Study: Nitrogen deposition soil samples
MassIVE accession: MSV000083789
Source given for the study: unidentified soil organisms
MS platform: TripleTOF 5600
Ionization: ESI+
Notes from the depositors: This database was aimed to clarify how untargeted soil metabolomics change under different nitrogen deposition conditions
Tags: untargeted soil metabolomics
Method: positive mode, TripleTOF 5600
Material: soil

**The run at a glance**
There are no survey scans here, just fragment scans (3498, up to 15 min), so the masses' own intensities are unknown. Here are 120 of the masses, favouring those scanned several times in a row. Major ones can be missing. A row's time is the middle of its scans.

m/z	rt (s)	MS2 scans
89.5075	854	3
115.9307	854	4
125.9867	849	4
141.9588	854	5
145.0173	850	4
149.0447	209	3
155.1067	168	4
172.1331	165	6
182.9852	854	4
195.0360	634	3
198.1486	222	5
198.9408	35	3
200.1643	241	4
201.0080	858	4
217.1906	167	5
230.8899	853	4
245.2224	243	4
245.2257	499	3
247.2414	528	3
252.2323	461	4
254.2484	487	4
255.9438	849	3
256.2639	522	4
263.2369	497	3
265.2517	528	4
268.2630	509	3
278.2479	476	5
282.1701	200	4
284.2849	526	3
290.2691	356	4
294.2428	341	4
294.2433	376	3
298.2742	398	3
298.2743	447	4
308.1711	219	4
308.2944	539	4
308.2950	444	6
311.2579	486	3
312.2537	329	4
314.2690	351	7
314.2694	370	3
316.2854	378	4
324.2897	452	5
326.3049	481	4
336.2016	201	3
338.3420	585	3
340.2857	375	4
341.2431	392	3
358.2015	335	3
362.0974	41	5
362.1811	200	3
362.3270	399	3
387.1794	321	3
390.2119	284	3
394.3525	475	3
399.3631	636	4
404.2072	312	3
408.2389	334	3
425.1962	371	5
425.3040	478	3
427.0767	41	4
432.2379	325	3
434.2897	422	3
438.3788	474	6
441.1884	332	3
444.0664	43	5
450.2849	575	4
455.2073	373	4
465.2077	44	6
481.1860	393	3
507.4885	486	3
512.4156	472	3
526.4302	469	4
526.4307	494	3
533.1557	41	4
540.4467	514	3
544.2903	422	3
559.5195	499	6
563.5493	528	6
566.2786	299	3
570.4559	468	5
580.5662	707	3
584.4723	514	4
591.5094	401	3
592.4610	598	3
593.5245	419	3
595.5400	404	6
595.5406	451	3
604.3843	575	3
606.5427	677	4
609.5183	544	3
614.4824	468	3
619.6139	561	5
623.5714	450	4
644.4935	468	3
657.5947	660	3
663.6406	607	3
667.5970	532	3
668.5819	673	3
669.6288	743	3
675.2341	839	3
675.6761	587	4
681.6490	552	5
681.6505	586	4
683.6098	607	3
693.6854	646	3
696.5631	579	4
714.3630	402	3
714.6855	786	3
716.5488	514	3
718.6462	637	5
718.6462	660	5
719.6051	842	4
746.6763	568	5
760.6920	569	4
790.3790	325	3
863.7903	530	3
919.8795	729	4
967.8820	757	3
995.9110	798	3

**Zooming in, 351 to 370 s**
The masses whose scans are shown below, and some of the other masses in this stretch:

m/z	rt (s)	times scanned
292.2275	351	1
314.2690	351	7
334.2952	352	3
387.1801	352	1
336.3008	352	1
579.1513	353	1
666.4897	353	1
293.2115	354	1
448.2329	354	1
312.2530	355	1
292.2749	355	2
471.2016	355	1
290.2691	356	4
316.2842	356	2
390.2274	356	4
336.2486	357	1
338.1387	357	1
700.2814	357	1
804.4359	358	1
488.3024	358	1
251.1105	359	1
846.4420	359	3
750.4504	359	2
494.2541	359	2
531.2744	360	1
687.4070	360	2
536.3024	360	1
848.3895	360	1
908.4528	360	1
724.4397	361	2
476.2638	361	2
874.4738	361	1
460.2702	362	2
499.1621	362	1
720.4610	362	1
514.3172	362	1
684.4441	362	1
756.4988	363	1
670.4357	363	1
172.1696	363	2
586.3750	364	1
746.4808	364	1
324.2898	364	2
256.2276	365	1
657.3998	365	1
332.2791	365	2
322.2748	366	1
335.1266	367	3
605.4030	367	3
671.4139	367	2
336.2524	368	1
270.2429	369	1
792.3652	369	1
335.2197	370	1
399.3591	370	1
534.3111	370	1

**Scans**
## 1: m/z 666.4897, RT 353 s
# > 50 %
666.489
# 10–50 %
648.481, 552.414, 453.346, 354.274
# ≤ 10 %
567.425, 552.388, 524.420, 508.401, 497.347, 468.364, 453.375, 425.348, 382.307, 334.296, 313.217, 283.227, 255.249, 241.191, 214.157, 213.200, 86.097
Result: Neutral losses: H2O to 648.481. Small ions: 86.097 C5H12N+.

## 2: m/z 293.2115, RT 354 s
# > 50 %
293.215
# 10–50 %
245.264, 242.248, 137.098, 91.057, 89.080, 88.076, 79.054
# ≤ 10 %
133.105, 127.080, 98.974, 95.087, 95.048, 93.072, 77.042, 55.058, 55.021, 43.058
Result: Composition C18H29O3+; not identified further. This scan alone may not settle the call. Much of the strong signal is not assigned to this ion.

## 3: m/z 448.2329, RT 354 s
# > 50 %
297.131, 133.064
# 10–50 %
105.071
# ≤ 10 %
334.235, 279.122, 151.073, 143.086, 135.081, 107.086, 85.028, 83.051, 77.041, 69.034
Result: Likely formula C24H30O7 ([M+NH4]+, ion C24H34NO7+). Class: Benzene and substituted derivatives.
Peak assignments: 105.071 C8H9+ | 107.086 C8H11+ | 133.064 C9H9O+ | 143.086 C11H11+ | 279.122 C15H19O5+ | 297.131 C15H21O6+ | 334.235 C20H32NO3+

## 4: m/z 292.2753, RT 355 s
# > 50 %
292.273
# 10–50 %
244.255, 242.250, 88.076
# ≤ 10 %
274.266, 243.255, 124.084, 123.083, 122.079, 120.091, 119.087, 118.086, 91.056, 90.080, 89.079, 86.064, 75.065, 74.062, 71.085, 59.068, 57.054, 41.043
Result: Small ions: 88.076 C4H10NO+.

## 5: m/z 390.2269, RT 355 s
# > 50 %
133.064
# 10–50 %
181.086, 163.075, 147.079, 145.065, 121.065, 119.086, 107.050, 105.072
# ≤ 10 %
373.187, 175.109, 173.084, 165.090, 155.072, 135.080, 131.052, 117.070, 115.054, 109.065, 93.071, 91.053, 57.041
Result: Composition C22H32NO5+; not identified further.
Peak assignments: 91.053 C7H7+ | 107.050 C7H7O+ | 117.070 C9H9+ | 119.086 C9H11+ | 121.065 C8H9O+ | 133.064 C9H9O+ | 135.080 C9H11O+ | 145.065 C10H9O+ | 147.079 C10H11O+ | 163.075 C10H11O2+ | 165.090 C10H13O2+ | 181.086 C10H13O3+

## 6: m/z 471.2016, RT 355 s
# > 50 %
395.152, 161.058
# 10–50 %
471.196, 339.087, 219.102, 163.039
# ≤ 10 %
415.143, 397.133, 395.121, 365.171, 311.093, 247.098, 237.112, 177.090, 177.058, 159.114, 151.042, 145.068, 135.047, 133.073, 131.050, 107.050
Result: Best ion formula, uncertain: C26H31O8+.
Peak assignments: 107.050 C7H7O+ | 163.039 C9H7O3+ | 177.090 C11H13O2+ | 219.102 C13H15O3+ | 311.093 C18H15O5+ | 339.087 C19H15O6+ | 395.152 C23H23O6+ loss of C3H8O2

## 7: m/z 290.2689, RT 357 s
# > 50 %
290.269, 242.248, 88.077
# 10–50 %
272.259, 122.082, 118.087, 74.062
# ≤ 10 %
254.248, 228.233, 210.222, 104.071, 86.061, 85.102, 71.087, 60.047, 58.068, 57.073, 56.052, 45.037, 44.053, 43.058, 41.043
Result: Best ion formula, uncertain: C16H36NO3+.
Peak assignments: 88.077 C4H10NO+ | 118.087 C5H12NO2+ | 122.082 C4H12NO3+ | 242.248 C15H32NO+ loss of CH4O2 | 272.259 C16H34NO2+ loss of H2O | 290.269 C16H36NO3+ precursor
Chance of each structure for C16H36NO3 [M]+: dodecyl-hydroxy-bis(2-hydroxyethyl)azanium, CCCCCCCCCCCC[N+](O)(CCO)CCO (0.43) | other (0.57)

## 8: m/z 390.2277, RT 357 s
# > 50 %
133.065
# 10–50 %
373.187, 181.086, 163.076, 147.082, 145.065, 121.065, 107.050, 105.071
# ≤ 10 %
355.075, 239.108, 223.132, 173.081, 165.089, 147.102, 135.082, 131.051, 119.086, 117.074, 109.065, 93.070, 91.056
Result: Composition C22H32NO5+; not identified further.
Peak assignments: 105.071 C8H9+ | 107.050 C7H7O+ | 109.065 C7H9O+ | 119.086 C9H11+ | 121.065 C8H9O+ | 133.065 C9H9O+ | 135.082 C9H11O+ | 145.065 C10H9O+ | 147.082 C10H11O+ | 163.076 C10H11O2+ | 181.086 C10H13O3+ | 223.132 C13H19O3+

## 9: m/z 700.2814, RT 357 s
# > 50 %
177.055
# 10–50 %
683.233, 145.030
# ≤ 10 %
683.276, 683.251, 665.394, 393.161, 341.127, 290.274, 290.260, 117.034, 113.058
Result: Best ion formula, uncertain: C32H46NO16+.
Peak assignments: 117.034 C8H5O+ | 145.030 C9H5O2+ | 177.055 C10H9O3+ | 393.161 C13H29O13+ | 683.251 C32H43O16+ loss of NH3

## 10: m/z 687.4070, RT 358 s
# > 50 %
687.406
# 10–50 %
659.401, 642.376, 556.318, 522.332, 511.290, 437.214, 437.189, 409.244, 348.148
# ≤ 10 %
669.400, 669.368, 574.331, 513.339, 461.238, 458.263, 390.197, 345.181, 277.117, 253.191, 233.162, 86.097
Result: Neutral losses: H2O to 669.400. Small ions: 86.097 C5H12N+.

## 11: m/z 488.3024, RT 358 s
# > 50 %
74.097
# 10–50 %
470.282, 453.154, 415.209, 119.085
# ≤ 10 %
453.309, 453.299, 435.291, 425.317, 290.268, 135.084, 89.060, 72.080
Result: Best ion formula, uncertain: C28H42NO6+.
Peak assignments: 74.097 C4H12N+ | 119.085 C9H11+ | 290.268 C16H36NO3+ | 415.209 C24H31O6+ loss of C4H11N

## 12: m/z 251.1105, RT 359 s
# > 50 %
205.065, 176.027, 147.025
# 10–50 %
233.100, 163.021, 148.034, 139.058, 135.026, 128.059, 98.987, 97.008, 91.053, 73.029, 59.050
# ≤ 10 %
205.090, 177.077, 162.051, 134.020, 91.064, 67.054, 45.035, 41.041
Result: Neutral losses: H2O to 233.100. Small ions: 73.029 C3H5O2+, 67.054 C5H7+, 59.050 C3H7O+.

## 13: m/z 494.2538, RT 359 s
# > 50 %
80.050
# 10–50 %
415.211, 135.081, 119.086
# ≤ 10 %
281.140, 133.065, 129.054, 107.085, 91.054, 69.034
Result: Small ions: 119.086 C9H11+, 80.050 C5H6N+. Tentative formulas, best first: C29H36NO6+, score 0.33.

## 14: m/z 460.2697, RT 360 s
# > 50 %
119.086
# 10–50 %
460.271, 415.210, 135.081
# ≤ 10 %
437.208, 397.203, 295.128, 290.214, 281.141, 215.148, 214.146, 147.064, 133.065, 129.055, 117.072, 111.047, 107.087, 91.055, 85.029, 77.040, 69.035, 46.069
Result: Neutral losses: C2H7N to 415.210. Small ions: 119.086 C9H11+, 107.087 C8H11+.

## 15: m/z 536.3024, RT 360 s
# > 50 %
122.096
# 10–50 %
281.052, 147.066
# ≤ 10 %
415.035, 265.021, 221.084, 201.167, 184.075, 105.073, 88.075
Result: Best ion formula, uncertain: C30H43NNaO6+. This ion alone may not settle the call.
Peak assignments: 122.096 C8H12N+ | 147.066 C6H11O4+

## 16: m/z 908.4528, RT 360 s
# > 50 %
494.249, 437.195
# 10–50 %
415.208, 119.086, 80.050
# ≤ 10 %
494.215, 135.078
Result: Small ions: 119.086 C9H11+, 80.050 C5H6N+.

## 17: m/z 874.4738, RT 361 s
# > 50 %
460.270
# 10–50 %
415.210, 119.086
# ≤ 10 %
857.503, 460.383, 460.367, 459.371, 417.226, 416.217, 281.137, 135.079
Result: Likely formula C25H32O6 ([2M+NH4]+, ion C50H68NO12+). This ion alone may not settle the call.
Peak assignments: 119.086 C9H11+ | 460.270 C26H38NO6+

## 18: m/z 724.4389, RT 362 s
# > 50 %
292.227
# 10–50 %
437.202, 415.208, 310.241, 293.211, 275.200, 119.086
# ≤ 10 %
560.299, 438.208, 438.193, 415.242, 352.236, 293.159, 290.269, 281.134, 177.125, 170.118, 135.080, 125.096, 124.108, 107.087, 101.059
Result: Small ions: 119.086 C9H11+. Tentative formulas, best first: C35H67NO12P+, score 0.32.

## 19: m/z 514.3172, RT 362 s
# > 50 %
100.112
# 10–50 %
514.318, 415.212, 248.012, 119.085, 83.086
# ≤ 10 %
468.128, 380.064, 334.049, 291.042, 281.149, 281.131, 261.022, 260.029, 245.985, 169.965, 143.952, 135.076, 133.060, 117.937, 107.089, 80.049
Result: Best ion formula, uncertain: C30H44NO6+.
Peak assignments: 80.049 C5H6N+ | 83.086 C6H11+ | 100.112 C6H14N+ | 119.085 C9H11+ | 415.212 C24H31O6+ loss of C6H13N | 514.318 C30H44NO6+ precursor

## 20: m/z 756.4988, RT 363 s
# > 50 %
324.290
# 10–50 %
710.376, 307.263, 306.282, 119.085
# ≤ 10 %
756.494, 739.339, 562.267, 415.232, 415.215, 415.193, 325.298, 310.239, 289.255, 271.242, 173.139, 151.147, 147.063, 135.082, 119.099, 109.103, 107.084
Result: Tentative formulas, best first: C51H66NO4+, score 0.16.

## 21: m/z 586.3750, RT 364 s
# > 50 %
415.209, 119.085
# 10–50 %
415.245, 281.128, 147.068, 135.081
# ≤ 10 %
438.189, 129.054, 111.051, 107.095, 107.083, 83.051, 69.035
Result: Tentative formulas, best first: C34H52NO7+, score 0.37.

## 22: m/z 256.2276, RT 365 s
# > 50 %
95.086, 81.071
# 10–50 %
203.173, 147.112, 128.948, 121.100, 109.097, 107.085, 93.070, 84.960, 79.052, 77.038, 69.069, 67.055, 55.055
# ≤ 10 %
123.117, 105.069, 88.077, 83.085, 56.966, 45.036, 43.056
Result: Composition C15H30NO2+; not identified further.
Peak assignments: 55.055 C4H7+ | 67.055 C5H7+ | 69.069 C5H9+ | 77.038 C6H5+ | 81.071 C6H9+ | 83.085 C6H11+ | 88.077 C4H10NO+ | 93.070 C7H9+ | 95.086 C7H11+ | 105.069 C8H9+ | 107.085 C8H11+ | 123.117 C9H15+

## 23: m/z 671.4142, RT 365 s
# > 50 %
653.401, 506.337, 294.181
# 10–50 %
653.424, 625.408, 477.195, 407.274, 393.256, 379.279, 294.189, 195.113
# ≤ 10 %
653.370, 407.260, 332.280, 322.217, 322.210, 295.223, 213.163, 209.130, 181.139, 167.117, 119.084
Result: Likely formula C35H54N6O7 ([M+H]+, ion C35H55N6O7+).
Peak assignments: 195.113 C10H15N2O2+ | 209.130 C11H17N2O2+ | 213.163 C16H21+ | 294.181 C15H24N3O3+ | 322.210 C12H28N5O5+ | 322.217 C22H28NO+ | 393.256 C25H33N2O2+ | 625.408 C34H53N6O5+ loss of CH2O2 | 653.401 C35H53N6O6+ loss of H2O

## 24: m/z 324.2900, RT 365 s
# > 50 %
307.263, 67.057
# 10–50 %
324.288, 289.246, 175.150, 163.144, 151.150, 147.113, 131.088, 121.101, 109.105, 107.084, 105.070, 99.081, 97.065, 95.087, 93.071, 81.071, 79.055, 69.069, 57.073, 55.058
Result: Likely formula C20H34O2 ([M+NH4]+, ion C20H38NO2+).
Peak assignments: 69.069 C5H9+ | 79.055 C6H7+ | 81.071 C6H9+ | 93.071 C7H9+ | 95.087 C7H11+ | 97.065 C6H9O+ | 99.081 C6H11O+ | 105.070 C8H9+ | 107.084 C8H11+ | 121.101 C9H13+ | 151.150 C11H19+ | 175.150 C13H19+ | 307.263 C20H35O2+ loss of NH3 | 324.288 C20H38NO2+ precursor

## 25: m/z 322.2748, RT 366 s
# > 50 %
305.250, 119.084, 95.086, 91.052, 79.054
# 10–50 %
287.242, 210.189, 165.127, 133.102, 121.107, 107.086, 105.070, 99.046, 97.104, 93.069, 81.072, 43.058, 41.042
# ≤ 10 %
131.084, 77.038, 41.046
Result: Composition C20H36NO2+; not identified further.
Peak assignments: 77.038 C6H5+ | 79.054 C6H7+ | 93.069 C7H9+ | 95.086 C7H11+ | 105.070 C8H9+ | 107.086 C8H11+ | 133.102 C10H13+ | 165.127 C11H17O+ | 305.250 C20H33O2+ loss of NH3

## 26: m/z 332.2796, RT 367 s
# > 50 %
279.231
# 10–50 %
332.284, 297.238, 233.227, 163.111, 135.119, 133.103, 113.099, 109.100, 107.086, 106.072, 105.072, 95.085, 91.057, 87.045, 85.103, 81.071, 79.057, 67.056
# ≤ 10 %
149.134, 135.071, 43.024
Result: Best ion formula, uncertain: C18H38NO4+.
Peak assignments: 67.056 C5H7+ | 81.071 C6H9+ | 85.103 C6H13+ | 87.045 C4H7O2+ | 95.085 C7H11+ | 107.086 C8H11+ | 133.103 C10H13+ | 135.119 C10H15+ | 149.134 C11H17+ | 163.111 C11H15O+ | 233.227 C17H29+ | 279.231 C18H31O2+ loss of 2 H2O + NH3 | 332.284 C18H38NO4+ precursor

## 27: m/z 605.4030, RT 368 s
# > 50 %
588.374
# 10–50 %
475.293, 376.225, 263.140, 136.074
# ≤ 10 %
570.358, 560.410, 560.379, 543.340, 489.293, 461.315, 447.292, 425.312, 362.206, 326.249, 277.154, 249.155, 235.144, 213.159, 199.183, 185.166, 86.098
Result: Likely formula C31H49N5O6 ([M+NH4]+, ion C31H53N6O6+). Class: Carboxylic acids and derivatives.
Peak assignments: 185.166 C10H21N2O+ | 213.159 C11H21N2O2+ | 235.144 C13H19N2O2+ | 249.155 C9H21N4O4+ | 263.140 C14H19N2O3+ | 277.154 C15H21N2O3+ | 326.249 C22H32NO+ | 376.225 C20H30N3O4+ | 489.293 C27H41N2O6+ | 560.379 C30H50N5O5+ loss of CH3NO | 588.374 C31H50N5O6+ loss of NH3

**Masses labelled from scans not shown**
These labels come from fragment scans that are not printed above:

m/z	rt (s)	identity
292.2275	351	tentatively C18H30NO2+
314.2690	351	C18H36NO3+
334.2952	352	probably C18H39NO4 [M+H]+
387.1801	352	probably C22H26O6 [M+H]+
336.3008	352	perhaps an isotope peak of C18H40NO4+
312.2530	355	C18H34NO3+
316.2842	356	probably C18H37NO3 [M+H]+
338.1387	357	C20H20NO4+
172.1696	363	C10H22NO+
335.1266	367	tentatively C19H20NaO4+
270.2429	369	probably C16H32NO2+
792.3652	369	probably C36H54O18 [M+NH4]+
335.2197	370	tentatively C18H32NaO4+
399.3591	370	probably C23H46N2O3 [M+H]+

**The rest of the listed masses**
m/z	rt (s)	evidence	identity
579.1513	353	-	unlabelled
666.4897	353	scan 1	unlabelled
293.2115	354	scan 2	probably C18H29O3+ (the spectrum may be mixed)
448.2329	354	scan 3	probably C24H30O7 [M+NH4]+
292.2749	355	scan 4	unlabelled
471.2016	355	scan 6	tentatively C26H31O8+
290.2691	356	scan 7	tentatively C16H36NO3+
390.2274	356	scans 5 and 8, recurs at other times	C22H32NO5+ (perhaps background, or a peak's tail)
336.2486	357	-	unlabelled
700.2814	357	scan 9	tentatively C32H46NO16+
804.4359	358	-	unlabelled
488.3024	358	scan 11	tentatively C28H42NO6+
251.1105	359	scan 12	unlabelled
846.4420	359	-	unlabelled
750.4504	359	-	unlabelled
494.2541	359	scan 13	unlabelled
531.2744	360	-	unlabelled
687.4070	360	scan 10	unlabelled
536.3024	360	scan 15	tentatively C30H43NNaO6+
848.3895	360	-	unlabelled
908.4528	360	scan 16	unlabelled
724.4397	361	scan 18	unlabelled
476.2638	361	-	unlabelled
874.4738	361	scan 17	probably C25H32O6 [2M+NH4]+
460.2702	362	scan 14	unlabelled
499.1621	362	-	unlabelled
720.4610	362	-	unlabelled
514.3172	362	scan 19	tentatively C30H44NO6+
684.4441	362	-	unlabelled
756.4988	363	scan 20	unlabelled
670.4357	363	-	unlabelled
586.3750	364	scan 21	unlabelled
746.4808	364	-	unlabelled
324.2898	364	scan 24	probably C20H34O2 [M+NH4]+
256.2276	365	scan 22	C15H30NO2+
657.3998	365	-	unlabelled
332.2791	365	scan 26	tentatively C18H38NO4+
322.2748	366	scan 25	C20H36NO2+
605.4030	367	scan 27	probably C31H49N5O6 [M+NH4]+
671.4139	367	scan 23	probably C35H54N6O7 [M+H]+
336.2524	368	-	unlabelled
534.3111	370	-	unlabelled